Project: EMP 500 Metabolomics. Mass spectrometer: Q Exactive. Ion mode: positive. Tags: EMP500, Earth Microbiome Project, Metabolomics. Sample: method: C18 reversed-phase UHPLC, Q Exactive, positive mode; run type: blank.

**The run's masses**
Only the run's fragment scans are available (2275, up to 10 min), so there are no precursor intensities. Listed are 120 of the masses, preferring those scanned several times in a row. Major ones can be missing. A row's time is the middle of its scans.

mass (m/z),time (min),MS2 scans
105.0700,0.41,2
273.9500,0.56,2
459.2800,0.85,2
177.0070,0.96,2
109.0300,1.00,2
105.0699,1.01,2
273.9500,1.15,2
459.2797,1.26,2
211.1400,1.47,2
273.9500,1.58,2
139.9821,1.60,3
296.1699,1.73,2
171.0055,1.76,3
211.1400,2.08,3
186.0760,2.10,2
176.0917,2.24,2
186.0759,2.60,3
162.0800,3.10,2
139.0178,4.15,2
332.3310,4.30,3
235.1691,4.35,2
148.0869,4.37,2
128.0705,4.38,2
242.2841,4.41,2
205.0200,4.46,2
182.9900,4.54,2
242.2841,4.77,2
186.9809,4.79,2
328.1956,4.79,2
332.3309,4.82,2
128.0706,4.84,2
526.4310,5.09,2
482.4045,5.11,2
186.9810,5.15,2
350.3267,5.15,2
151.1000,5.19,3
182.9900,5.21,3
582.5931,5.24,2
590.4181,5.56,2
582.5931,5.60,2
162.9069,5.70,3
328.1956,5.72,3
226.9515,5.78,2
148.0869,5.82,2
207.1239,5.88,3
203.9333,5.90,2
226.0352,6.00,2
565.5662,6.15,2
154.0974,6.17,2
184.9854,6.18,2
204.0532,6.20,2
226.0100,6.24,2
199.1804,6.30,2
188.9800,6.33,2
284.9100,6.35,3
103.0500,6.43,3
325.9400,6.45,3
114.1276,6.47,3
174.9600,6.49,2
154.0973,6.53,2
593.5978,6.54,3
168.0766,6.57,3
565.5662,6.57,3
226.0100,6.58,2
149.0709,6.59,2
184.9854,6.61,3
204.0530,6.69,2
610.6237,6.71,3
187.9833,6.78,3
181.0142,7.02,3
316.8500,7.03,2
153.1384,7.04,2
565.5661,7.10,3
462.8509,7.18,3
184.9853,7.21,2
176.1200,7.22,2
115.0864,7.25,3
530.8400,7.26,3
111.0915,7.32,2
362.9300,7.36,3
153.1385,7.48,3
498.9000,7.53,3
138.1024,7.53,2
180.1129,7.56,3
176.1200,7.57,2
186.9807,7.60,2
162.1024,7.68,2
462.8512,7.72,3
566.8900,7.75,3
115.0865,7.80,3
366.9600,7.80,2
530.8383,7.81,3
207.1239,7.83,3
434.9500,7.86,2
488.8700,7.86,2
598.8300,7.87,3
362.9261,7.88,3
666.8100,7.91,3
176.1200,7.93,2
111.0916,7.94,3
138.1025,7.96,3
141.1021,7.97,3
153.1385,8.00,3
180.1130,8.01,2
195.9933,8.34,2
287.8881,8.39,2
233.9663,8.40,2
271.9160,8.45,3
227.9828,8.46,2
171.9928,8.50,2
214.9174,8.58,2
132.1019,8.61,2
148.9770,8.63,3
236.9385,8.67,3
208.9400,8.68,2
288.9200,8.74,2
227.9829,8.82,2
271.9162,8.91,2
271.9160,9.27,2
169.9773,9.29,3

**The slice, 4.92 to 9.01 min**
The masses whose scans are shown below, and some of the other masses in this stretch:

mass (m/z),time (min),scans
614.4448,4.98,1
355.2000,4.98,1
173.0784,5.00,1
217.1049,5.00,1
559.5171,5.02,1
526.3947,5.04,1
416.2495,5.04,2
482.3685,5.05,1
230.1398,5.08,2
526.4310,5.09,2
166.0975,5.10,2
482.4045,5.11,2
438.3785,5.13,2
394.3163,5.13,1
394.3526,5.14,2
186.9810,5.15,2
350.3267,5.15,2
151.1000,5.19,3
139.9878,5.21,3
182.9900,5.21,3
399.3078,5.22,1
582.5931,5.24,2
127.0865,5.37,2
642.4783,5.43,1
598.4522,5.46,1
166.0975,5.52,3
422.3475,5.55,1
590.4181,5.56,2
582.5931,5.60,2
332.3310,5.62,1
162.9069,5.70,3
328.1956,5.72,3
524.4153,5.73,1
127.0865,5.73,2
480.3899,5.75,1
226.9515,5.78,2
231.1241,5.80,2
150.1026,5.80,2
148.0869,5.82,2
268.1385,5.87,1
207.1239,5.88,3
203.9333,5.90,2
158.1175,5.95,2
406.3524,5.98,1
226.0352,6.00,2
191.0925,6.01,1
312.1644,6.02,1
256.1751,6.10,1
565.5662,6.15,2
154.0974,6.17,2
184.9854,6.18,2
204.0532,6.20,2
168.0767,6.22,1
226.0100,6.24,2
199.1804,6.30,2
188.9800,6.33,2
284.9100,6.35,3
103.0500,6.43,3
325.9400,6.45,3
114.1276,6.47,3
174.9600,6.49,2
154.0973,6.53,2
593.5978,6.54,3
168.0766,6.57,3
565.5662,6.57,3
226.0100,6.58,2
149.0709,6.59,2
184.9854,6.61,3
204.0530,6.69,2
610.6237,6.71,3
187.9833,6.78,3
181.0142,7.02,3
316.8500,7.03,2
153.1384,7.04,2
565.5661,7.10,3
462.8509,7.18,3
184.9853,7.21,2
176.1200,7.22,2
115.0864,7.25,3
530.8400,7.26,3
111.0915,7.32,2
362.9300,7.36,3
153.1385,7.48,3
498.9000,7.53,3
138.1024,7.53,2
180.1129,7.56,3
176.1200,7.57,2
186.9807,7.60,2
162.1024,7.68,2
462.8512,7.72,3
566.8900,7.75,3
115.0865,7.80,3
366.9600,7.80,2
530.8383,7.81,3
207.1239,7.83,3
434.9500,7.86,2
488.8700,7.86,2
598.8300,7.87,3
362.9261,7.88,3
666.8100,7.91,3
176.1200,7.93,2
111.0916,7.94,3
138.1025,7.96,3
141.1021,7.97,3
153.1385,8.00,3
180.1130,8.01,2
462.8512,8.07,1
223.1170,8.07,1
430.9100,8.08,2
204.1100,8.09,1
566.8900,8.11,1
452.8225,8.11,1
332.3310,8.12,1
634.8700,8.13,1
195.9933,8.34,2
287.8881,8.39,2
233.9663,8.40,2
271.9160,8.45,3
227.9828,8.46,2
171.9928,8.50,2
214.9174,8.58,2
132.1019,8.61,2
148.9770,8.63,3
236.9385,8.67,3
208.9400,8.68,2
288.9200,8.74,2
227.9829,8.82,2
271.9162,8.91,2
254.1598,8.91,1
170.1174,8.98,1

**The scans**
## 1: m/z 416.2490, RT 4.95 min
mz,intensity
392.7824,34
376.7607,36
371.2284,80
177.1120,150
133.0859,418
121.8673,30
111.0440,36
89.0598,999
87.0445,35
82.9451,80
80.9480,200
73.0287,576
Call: Fragment formulas: 177.1120 C8H17O4+, 133.0859 C6H13O3+, 89.0598 C4H9O2+, 73.0287 C3H5O2+. Ion C17H38NO10+, likely [M+NH4]+ of C17H34O10; structure open. Confidence 0.89.
Candidates for C17H34O10 [M+NH4]+, with the chance of each: 0.21 O=COCCOCCOCCOCCOCCOCCOCCOCCO (in silico); 0.79 not listed

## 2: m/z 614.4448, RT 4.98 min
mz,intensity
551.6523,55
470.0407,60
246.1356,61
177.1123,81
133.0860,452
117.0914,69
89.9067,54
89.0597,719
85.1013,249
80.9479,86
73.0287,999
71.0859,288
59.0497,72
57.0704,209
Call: Small ions: 133.0860 C6H13O3+, 89.0597 C4H9O2+, 85.1013 C6H13+, 73.0287 C3H5O2+, 71.0859 C5H11+. Commonly read as 133.0860 (polyethylene glycol unit), 89.0597 (polyethylene glycol unit), though other structures fit. Tentative formulas, best first: C30H64NO11+ 0.22. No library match.

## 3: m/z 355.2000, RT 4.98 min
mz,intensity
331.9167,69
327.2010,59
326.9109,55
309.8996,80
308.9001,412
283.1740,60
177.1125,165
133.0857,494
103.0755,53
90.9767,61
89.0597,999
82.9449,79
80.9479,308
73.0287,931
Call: Small ions: 133.0857 C6H13O3+, 103.0755 C5H11O2+, 89.0597 C4H9O2+, 73.0287 C3H5O2+. Commonly read as 133.0857 (polyethylene glycol unit), 89.0597 (polyethylene glycol unit), though other structures fit. No formula scored well. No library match.

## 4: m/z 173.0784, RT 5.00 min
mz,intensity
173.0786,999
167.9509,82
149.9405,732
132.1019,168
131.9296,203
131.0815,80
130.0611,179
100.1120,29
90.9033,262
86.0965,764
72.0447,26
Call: Small ions: 131.0815 C5H11N2O2+. No formula scored well. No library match.

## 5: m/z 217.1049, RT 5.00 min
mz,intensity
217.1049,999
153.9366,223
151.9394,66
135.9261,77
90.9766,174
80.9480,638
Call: Reads as inorganic or metal-containing ion. Confidence 0.80.

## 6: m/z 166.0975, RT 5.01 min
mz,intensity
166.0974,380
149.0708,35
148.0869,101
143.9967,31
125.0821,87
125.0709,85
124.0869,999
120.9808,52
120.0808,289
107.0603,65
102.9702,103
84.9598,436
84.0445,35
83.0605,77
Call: Precursor loses H2O to 148.0869, C2H2O to 124.0869. Fragments: 148.0869 C8H10N3+, 124.0869 C6H10N3+. Ion C8H12N3O+, likely [M+H]+ of C8H11N3O; structure open. Confidence 0.76.

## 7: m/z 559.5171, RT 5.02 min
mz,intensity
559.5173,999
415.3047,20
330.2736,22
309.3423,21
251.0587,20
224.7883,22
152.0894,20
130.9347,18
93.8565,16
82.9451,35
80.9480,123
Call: Reads as inorganic or metal-containing ion. This scan alone may not settle the call. Confidence 0.78.

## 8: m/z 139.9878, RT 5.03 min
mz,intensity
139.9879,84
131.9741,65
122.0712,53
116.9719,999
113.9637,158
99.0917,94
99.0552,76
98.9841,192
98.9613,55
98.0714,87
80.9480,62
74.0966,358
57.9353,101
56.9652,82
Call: Reads as inorganic or metal-containing ion. This scan alone may not settle the call. Confidence 0.78.

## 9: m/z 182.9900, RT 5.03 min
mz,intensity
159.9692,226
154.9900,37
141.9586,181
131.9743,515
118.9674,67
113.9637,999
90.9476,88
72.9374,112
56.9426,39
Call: Reads as inorganic or metal-containing ion. Confidence 0.80.

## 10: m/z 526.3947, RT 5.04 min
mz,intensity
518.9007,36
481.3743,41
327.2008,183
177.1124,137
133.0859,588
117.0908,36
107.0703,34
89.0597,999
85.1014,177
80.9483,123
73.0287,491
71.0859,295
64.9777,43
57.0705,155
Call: Fragments: 133.0859 C6H13O3+, 89.0597 C4H9O2+, 73.0287 C3H5O2+. Ion C26H56NO9+, likely [M+NH4]+ of C26H52O9; structure open. Confidence 0.96.
Candidates for C26H52O9 [M+NH4]+, with the chance of each: 0.09 CCCCCCCCCCCOCCOCCOCCOCCOCCOCCOCCOC=O (in silico); 0.06 CCCCCCCCCCCC(=O)OCCOCCOCCOCCOCCOCCOCCO; 0.85 not listed

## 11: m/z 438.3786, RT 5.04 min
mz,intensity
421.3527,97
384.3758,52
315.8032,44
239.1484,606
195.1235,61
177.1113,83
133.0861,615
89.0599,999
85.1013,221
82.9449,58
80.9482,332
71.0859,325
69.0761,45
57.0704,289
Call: Assigned ions: 239.1484 C10H23O6+, 71.0859 C5H11+, 57.0704 C4H9+. Ion C23H52NO6+, likely [M+NH4]+ of C23H48O6; structure open. Confidence 0.96.

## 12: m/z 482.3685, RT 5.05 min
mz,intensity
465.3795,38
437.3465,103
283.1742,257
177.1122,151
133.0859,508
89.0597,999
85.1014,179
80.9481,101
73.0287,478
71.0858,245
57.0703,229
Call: Peaks explained: 283.1742 C12H27O7+, 133.0859 C6H13O3+, 89.0597 C4H9O2+, 73.0287 C3H5O2+. Ion C24H52NO8+, likely [M+NH4]+ of C24H48O8; structure open. Confidence 0.95.
Candidates for C24H48O8 [M+NH4]+, with the chance of each: 0.06 CCCCCCCCCCCOCCOCCOCCOCCOCCOCCOC=O (in silico); 0.04 CCCCCCCCCCCC(=O)OCCOCCOCCOCCOCCOCCO; 0.90 not listed

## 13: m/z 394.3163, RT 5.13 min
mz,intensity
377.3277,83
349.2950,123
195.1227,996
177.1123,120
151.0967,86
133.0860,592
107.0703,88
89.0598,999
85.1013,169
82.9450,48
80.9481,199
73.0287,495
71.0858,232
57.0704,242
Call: Fragments: 195.1227 C8H19O5+, 89.0598 C4H9O2+. Ion C20H44NO6+, likely [M+NH4]+ of C20H40O6; structure open. Confidence 0.96.

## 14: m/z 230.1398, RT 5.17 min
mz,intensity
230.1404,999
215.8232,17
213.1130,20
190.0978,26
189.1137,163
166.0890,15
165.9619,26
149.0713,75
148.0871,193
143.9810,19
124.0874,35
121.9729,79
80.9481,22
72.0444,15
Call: The ion is C12H16N5+. Confidence 0.94.

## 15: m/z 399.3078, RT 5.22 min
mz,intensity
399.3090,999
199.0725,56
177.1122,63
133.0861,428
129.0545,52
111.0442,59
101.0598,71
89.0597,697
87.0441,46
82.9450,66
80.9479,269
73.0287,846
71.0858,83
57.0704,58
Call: [M+Na]+ of C21H44O5; a weak lead is 2-[2-[2-(2-tridecoxyethoxy)ethoxy]ethoxy]ethanol, CCCCCCCCCCCCCOCCOCCOCCOCCO or something close to it. Confidence 0.53. Likely class: Organooxygen compounds. Another ion of the same compound would help confirm this.

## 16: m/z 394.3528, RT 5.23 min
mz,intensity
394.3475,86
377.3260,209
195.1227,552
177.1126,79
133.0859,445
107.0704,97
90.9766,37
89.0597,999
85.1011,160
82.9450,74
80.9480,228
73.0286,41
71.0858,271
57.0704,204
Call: Elutes with scan 15, and the two masses fit one molecule, C21H44O5, as [M+Na]+ there and [M+NH4]+ here. So this ion is probably C21H48NO5+.

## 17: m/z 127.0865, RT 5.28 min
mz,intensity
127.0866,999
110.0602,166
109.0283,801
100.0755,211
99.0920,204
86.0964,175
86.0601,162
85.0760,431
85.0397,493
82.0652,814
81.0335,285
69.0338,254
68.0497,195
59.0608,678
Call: Fragment formulas: 82.0652 C5H8N+, 59.0608 C2H7N2+. Ion C6H11N2O+, likely [M+H]+ of C6H10N2O; structure open. Confidence 0.91.
Candidates for C6H10N2O [M+H]+, with the chance of each: 0.51 2,4-dimethyl-4,5-dihydro-1H-pyrimidin-6-one, CC1=NC(C)CC(=O)N1; 0.12 2,5-dimethyl-4,5-dihydro-1H-pyrimidin-6-one, CC1=NCC(C)C(=O)N1; 0.05 2-methyl-1,4,5,6-tetrahydro-1,3-diazepin-7-one, CC1=NCCCC(=O)N1; 0.32 not listed

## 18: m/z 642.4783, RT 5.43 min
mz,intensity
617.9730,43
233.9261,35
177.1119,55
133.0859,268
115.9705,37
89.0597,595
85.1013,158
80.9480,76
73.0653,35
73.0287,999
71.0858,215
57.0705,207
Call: Peaks explained: 133.0859 C6H13O3+, 89.0597 C4H9O2+, 73.0287 C3H5O2+, 71.0858 C5H11+. Ion C32H68NO11+, likely [M+NH4]+ of C32H64O11; structure open. Confidence 0.97.
Candidates for C32H64O11 [M+NH4]+, with the chance of each: 0.05 CCCCCCCCCCCCCOCCOCCOCCOCCOCCOCCOCCOCCOCCOC=O (in silico); 0.04 CCCCCCCCCCCCCC(=O)OCCOCCOCCOCCOCCOCCOCCOCCOCCO; 0.04 CCCCCCCCCCCCOCCOCCOCCOCCOCCOCCOCCOCCOCCOC(C)=O; 0.87 not listed

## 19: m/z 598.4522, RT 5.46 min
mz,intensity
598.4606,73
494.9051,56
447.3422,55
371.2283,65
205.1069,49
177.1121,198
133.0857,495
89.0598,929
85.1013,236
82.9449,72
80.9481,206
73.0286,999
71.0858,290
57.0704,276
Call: Assigned ions: 133.0857 C6H13O3+, 89.0598 C4H9O2+, 73.0286 C3H5O2+. Ion C30H64NO10+, likely [M+NH4]+ of C30H60O10; structure open. Confidence 0.97.
Candidates for C30H60O10 [M+NH4]+, with the chance of each: 0.18 CCCCCCCCCCCCCOCCOCCOCCOCCOCCOCCOCCOCCOC=O (in silico); 0.04 CCCCCCCCCCCCCOCCOCCOCCOCCOCCOCCOCCOCCC(=O)O; 0.78 not listed

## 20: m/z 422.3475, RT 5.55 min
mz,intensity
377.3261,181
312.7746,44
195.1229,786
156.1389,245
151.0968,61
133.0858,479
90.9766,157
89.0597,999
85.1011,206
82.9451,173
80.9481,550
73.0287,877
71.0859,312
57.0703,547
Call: Fragment formulas: 195.1229 C8H19O5+, 73.0287 C3H5O2+, 57.0703 C4H9+. The ion is C22H48NO6+. Confidence 0.96. Likely class: Carboxylic acids and derivatives.

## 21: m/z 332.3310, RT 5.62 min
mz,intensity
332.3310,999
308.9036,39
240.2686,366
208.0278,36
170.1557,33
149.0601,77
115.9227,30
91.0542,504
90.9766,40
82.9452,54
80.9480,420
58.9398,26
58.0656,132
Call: Fragments: 240.2686 C16H34N+, 91.0542 C7H7+, 58.0656 C3H8N+. Benzyl-dimethyl-tetradecylammonium, CCCCCCCCCCCCCC[N+](C)(C)Cc1ccccc1 or a close isomer (C23H42N, [M]+). Confidence 0.98.

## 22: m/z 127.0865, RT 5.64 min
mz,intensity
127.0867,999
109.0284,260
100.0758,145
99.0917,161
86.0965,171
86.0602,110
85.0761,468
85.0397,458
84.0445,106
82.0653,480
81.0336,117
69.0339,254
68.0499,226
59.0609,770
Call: Fragments: 85.0761 C4H9N2+, 85.0397 C3H5N2O+, 82.0653 C5H8N+, 69.0339 C4H5O+, 68.0499 C4H6N+, 59.0609 C2H7N2+. The ion is C6H11N2O+. Confidence 1.00.

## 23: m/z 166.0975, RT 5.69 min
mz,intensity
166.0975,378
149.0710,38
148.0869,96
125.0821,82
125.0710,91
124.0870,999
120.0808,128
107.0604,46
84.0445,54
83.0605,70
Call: Peaks explained: 148.0869 C8H10N3+, 124.0870 C6H10N3+. The ion is C8H12N3O+. Confidence 0.99.

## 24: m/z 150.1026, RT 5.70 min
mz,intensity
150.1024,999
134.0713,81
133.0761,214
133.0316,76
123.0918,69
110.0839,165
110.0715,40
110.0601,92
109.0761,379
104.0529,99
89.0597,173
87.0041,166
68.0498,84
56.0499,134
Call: Fragment formulas: 133.0761 C8H9N2+, 109.0761 C6H9N2+. The ion is C8H12N3+. Confidence 0.98.

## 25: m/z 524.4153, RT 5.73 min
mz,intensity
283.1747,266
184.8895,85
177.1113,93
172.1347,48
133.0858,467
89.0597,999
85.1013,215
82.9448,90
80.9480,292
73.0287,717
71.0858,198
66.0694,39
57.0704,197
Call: Assigned product ions: 283.1747 C12H27O7+, 85.1013 C6H13+, 73.0287 C3H5O2+. Ion C27H58NO8+, likely [M+NH4]+ of C27H54O8; structure open. Confidence 0.95.
Candidates for C27H54O8 [M+NH4]+, with the chance of each: 0.14 CCCCCCCCCCCCCCOCCOCCOCCOCCOCCOCCOC=O (in silico); 0.86 not listed

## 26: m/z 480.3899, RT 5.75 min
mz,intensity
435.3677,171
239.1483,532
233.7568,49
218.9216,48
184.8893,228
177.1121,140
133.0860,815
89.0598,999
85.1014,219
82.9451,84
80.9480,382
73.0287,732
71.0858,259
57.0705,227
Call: Assigned product ions: 239.1483 C10H23O6+, 73.0287 C3H5O2+, 71.0858 C5H11+, 57.0705 C4H9+. Ion C25H54NO7+, likely [M+NH4]+ of C25H50O7; structure open. Confidence 0.94.
Candidates for C25H50O7 [M+NH4]+, with the chance of each: 0.11 CCCCCCCCCCCCCCOCCOCCOCCOCCOCCOC=O (in silico); 0.05 CCCCCCCCCCCCCOCCOCCOCCOCCOCCOC(C)=O; 0.84 not listed

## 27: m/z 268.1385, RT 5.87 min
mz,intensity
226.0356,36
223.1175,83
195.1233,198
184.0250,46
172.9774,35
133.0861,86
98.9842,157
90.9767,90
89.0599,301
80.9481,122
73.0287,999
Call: Assigned ions: 223.1175 C9H19O6+, 195.1233 C8H19O5+, 133.0861 C6H13O3+, 89.0599 C4H9O2+, 73.0287 C3H5O2+. Ion C10H22NO7+, likely [M+NH4]+ of C10H18O7; structure open. Confidence 0.95.
Candidates for C10H18O7 [M+NH4]+, with the chance of each: 0.44 2-[2-[2-(2-formyloxyethoxy)ethoxy]ethoxy]ethyl formate, O=COCCOCCOCCOCCOC=O; 0.06 O=CC(=O)OCCOCCOCCOCCO (in silico); 0.50 not listed

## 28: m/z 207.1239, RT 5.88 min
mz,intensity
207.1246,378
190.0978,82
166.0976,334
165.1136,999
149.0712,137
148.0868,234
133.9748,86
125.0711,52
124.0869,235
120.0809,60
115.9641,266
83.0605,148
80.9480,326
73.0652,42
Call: Assigned ions: 166.0976 C8H12N3O+, 165.1136 C8H13N4+, 148.0868 C8H10N3+, 124.0869 C6H10N3+. The ion is C10H15N4O+. Confidence 1.00.

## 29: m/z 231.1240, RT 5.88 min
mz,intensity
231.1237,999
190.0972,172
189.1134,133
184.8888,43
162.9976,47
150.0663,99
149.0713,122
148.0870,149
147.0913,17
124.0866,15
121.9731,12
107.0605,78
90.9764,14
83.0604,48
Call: Assigned ions: 190.0972 C10H12N3O+, 148.0870 C8H10N3+. The ion is C12H15N4O+. Confidence 1.00.

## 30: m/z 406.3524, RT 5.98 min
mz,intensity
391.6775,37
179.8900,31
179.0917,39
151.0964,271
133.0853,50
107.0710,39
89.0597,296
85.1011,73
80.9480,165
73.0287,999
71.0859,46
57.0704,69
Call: Fragments: 151.0964 C6H15O4+, 85.1011 C6H13+, 73.0287 C3H5O2+. Ion C22H48NO5+, likely [M+NH4]+ of C22H44O5; structure open. Confidence 0.91.
Candidates for C22H44O5 [M+NH4]+, with the chance of each: 0.16 CCCCCCCCCCCCCCCOCCOCCOCCOC=O (in silico); 0.84 not listed

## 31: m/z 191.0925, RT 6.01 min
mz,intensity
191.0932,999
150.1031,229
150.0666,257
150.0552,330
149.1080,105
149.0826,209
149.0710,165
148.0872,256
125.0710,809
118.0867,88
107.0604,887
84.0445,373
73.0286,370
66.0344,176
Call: Assigned ions: 125.0710 C6H9N2O+, 107.0604 C6H7N2+, 84.0445 C4H6NO+. Ion formula probably C9H11N4O+. Confidence 0.82.

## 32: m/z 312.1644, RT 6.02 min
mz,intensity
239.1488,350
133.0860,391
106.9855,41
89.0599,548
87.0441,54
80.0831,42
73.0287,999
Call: Assigned product ions: 89.0599 C4H9O2+, 73.0287 C3H5O2+. The ion is C12H26NO8+. Confidence 0.97. Likely class: Carboxylic acids and derivatives.

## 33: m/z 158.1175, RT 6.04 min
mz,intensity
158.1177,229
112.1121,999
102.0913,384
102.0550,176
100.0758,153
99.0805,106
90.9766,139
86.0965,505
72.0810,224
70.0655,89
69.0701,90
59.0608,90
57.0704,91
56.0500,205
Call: Assigned product ions: 112.1121 C7H14N+, 102.0913 C5H12NO+, 86.0965 C5H12N+. Ion C8H16NO2+, likely [M+H]+ of C8H15NO2; structure open. Confidence 0.86.

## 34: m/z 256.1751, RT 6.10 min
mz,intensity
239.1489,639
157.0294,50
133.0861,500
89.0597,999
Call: Peaks explained: 239.1489 C10H23O6+, 89.0597 C4H9O2+. C10H22O6, seen as [M+NH4]+; assigned to pentaethylene glycol, OCCOCCOCCOCCOCCO. Confidence 0.91.
Candidates for C10H22O6 [M+NH4]+, with the chance of each: 0.91 pentaethylene glycol, OCCOCCOCCOCCOCCO; 0.09 not listed

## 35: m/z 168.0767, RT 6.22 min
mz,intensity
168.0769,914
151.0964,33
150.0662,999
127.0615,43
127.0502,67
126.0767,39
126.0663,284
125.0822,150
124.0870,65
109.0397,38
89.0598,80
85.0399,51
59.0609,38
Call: Fragment formulas: 150.0662 C7H8N3O+, 127.0502 C5H7N2O2+, 126.0663 C5H8N3O+, 124.0870 C6H10N3+. Ion C7H10N3O2+, likely [M+H]+ of C7H9N3O2; structure open. Confidence 0.97.
Candidates for C7H9N3O2 [M+H]+, with the chance of each: 0.06 N-(6-methoxypyrimidin-4-yl)acetamide, COc1cc(NC(C)=O)ncn1; 0.04 CC(=O)c1c(N)nc(C)[nH]c1=O (in silico); 0.03 N-(2-methyl-6-oxo-1H-pyrimidin-4-yl)acetamide, CC(=O)Nc1cc(=O)[nH]c(C)n1 (in silico); 0.87 not listed

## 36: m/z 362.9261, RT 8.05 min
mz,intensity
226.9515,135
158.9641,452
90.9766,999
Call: Reads as salt cluster ion. Confidence 0.94.

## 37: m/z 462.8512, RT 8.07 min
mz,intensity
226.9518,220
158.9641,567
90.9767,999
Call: Likely salt cluster ion: C4H8O10Cl2Na6K+. Confidence 0.87.

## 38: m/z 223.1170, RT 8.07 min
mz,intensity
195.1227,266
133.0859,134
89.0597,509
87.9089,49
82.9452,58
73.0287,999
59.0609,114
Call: Precursor loses CO to 195.1227. Peaks explained: 195.1227 C8H19O5+, 133.0859 C6H13O3+, 89.0597 C4H9O2+, 73.0287 C3H5O2+. [M+H]+ of C9H18O6; best candidate, uncertain: 2-[2-[2-(2-hydroxyethoxy)ethoxy]ethoxy]ethyl formate, O=COCCOCCOCCOCCO. Confidence 0.54. Likely class: Carboxylic acids and derivatives.
Candidates for C9H18O6 [M+H]+, with the chance of each: 0.54 2-[2-[2-(2-hydroxyethoxy)ethoxy]ethoxy]ethyl formate, O=COCCOCCOCCOCCO; 0.46 not listed

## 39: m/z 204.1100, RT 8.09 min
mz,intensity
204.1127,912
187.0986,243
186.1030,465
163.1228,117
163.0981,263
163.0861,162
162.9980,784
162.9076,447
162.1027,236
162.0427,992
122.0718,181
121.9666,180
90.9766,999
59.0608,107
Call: Ion formula probably C9H15N3NaO+. Another ion of the same compound would help confirm this.

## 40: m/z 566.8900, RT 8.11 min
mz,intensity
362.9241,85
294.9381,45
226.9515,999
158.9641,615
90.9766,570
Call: Reads as salt cluster ion. Confidence 0.80.

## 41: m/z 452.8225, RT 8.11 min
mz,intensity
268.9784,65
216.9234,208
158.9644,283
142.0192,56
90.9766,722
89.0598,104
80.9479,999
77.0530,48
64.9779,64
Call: Reads as inorganic or metal-containing ion. Confidence 0.80.

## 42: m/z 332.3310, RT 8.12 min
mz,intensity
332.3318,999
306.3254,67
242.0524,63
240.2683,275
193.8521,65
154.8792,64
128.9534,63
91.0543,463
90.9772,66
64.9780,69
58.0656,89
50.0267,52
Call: [M]+ of C23H42N; a weak lead is Benzyl-dimethyl-tetradecylammonium, CCCCCCCCCCCCCC[N+](C)(C)Cc1ccccc1 or something close to it. This scan alone may not settle the call. Confidence 0.67.

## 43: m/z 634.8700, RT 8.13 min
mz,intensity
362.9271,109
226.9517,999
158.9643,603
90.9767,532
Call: Reads as inorganic or metal-containing ion. Confidence 0.80.

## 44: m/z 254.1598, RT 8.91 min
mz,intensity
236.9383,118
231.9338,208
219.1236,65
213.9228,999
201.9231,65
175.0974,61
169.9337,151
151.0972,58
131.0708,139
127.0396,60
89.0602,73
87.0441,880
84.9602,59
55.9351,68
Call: Peaks explained: 219.1236 C10H19O5+, 131.0708 C6H11O3+, 89.0602 C4H9O2+, 87.0441 C4H7O2+. Ion C10H24NO6+, likely [M+NH4]+ of C10H20O6; structure open. Much of the strong signal is not assigned to this ion.

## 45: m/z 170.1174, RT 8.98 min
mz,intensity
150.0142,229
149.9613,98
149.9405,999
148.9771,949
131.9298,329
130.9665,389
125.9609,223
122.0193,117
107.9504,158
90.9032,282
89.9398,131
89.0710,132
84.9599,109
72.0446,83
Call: Ion formula probably C9H16NO2+. This spectrum alone may not be enough to confirm it. Much of the strong signal is not assigned to this ion.

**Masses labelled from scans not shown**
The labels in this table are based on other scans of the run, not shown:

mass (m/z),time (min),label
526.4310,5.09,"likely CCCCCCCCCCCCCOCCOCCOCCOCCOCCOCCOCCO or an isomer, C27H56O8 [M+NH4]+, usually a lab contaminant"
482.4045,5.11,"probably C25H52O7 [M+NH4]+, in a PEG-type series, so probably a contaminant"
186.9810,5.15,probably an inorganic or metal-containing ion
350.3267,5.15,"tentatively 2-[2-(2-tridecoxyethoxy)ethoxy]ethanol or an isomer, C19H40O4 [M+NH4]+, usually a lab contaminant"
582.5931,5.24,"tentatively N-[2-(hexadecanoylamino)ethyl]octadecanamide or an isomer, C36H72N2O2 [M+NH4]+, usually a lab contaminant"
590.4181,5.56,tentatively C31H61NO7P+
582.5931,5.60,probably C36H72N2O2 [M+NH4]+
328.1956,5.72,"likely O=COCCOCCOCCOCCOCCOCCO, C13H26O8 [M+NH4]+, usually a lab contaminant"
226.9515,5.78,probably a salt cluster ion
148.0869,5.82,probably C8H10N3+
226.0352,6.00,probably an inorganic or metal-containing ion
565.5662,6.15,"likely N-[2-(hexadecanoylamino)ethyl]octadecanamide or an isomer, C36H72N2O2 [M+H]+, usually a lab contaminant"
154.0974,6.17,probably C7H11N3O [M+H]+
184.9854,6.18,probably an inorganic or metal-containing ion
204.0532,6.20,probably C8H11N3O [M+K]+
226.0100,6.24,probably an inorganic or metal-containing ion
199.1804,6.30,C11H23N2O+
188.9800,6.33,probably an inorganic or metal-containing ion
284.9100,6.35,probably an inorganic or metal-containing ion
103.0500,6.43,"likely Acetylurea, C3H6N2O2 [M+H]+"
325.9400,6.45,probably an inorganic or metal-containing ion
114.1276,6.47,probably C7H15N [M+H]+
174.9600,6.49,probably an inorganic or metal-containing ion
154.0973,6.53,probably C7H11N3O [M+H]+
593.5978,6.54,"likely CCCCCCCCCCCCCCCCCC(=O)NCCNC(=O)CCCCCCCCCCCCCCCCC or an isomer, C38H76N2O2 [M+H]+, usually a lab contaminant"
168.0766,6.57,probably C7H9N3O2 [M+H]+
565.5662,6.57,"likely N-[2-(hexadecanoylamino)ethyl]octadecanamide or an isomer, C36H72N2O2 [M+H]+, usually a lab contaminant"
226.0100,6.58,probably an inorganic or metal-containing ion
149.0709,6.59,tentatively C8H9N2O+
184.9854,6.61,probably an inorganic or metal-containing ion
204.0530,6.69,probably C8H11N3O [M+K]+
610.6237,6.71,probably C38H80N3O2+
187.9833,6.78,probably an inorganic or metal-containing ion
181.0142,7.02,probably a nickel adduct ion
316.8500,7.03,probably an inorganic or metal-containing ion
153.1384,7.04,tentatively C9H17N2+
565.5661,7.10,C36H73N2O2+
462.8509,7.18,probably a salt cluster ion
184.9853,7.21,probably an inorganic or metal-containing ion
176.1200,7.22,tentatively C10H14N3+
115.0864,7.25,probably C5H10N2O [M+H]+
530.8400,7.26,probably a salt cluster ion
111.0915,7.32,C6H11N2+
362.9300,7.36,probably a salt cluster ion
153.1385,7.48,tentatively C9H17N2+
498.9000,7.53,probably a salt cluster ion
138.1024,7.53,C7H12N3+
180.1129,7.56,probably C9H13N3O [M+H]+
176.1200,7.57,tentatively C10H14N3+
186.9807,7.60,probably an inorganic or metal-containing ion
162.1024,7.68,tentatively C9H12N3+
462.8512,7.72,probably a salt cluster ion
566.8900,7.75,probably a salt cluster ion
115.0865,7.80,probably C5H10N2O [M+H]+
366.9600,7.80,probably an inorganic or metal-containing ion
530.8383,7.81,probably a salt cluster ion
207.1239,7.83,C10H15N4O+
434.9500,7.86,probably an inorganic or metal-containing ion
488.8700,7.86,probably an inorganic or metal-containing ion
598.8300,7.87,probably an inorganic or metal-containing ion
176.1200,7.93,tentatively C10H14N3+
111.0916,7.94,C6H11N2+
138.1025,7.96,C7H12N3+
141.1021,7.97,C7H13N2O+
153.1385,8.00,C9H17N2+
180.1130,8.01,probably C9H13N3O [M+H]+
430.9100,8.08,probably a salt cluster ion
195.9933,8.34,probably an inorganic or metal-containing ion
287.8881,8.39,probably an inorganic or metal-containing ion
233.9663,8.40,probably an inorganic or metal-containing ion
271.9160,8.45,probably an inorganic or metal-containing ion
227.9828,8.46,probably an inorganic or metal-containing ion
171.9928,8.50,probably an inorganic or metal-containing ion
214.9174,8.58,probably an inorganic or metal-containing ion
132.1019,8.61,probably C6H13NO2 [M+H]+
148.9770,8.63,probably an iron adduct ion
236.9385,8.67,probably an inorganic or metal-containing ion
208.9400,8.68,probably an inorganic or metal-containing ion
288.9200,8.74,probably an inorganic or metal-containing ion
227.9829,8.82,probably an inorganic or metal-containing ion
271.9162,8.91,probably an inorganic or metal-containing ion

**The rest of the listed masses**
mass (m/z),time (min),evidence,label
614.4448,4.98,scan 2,unknown
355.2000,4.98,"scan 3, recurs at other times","unknown (perhaps background, or a peak's tail)"
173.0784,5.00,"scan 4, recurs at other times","unknown (perhaps background, or a peak's tail)"
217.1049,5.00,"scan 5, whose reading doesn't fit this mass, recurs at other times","unknown (perhaps background, or a peak's tail)"
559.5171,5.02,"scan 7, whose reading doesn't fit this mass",unknown
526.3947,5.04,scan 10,"probably C26H52O9 [M+NH4]+, in a PEG-type series, so probably a contaminant"
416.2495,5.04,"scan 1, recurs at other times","probably C17H34O10 [M+NH4]+ (perhaps background, or a peak's tail)"
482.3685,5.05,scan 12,"probably C24H48O8 [M+NH4]+, in a PEG-type series, so probably a contaminant"
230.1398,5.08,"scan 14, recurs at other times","C12H16N5+ (perhaps background, or a peak's tail)"
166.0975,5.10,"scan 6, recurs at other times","probably C8H11N3O [M+H]+ (perhaps background, or a peak's tail)"
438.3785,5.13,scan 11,"probably C23H48O6 [M+NH4]+, in a PEG-type series, so probably a contaminant"
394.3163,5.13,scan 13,"probably C20H40O6 [M+NH4]+, in a PEG-type series, so probably a contaminant"
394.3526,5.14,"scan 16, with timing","probably [M+NH4]+ of the molecule that gives 399.3078 (C21H44O5), usually a lab contaminant"
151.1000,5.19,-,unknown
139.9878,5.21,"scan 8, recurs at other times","probably an inorganic or metal-containing ion (perhaps background, or a peak's tail)"
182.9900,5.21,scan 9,probably an inorganic or metal-containing ion
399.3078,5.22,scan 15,"tentatively 2-[2-[2-(2-tridecoxyethoxy)ethoxy]ethoxy]ethanol or an isomer, C21H44O5 [M+Na]+, usually a lab contaminant"
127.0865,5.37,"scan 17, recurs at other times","probably C6H10N2O [M+H]+ (perhaps background, or a peak's tail)"
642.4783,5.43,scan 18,probably C32H64O11 [M+NH4]+
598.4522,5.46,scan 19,probably C30H60O10 [M+NH4]+
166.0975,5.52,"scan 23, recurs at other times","C8H12N3O+ (perhaps background, or a peak's tail)"
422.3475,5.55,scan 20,C22H48NO6+
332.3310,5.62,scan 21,"Benzyl-dimethyl-tetradecylammonium or an isomer, C23H42N [M]+, usually a lab contaminant"
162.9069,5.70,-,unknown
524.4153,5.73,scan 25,probably C27H54O8 [M+NH4]+
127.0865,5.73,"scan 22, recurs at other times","C6H11N2O+ (perhaps background, or a peak's tail)"
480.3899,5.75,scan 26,probably C25H50O7 [M+NH4]+
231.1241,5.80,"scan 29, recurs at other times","C12H15N4O+ (perhaps background, or a peak's tail)"
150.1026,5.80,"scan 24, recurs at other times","C8H12N3+ (perhaps background, or a peak's tail)"
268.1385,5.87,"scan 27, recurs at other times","probably C10H18O7 [M+NH4]+ (perhaps background, or a peak's tail)"
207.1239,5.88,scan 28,C10H15N4O+
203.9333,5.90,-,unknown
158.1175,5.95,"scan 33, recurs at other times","probably C8H15NO2 [M+H]+ (perhaps background, or a peak's tail)"
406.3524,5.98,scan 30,probably C22H44O5 [M+NH4]+
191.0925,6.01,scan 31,tentatively C9H11N4O+
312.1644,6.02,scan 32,C12H26NO8+
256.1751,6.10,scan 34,"pentaethylene glycol, C10H22O6 [M+NH4]+, usually a lab contaminant"
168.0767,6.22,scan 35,probably C7H9N3O2 [M+H]+
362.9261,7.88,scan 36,probably a salt cluster ion
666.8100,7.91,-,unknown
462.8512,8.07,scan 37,probably a salt cluster ion
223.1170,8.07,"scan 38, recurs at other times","tentatively 2-[2-[2-(2-hydroxyethoxy)ethoxy]ethoxy]ethyl formate, C9H18O6 [M+H]+, usually a lab contaminant (perhaps background, or a peak's tail)"
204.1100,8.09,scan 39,tentatively C9H15N3NaO+
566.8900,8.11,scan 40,probably a salt cluster ion
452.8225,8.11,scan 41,probably an inorganic or metal-containing ion
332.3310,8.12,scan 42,"tentatively Benzyl-dimethyl-tetradecylammonium or an isomer, C23H42N [M]+, usually a lab contaminant"
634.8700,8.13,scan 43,probably an inorganic or metal-containing ion
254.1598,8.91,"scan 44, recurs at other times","probably C10H20O6 [M+NH4]+ (the spectrum may be mixed) (perhaps background, or a peak's tail)"
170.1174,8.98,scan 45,tentatively C9H16NO2+ (the spectrum may be mixed)

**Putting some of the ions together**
- At 5.22 min, 2 masses probably come from one molecule, tentatively 2-[2-[2-(2-tridecoxyethoxy)ethoxy]ethoxy]ethanol or an isomer (C21H44O5), usually a lab contaminant: 399.3078 [M+Na]+ and 394.3526 [M+NH4]+.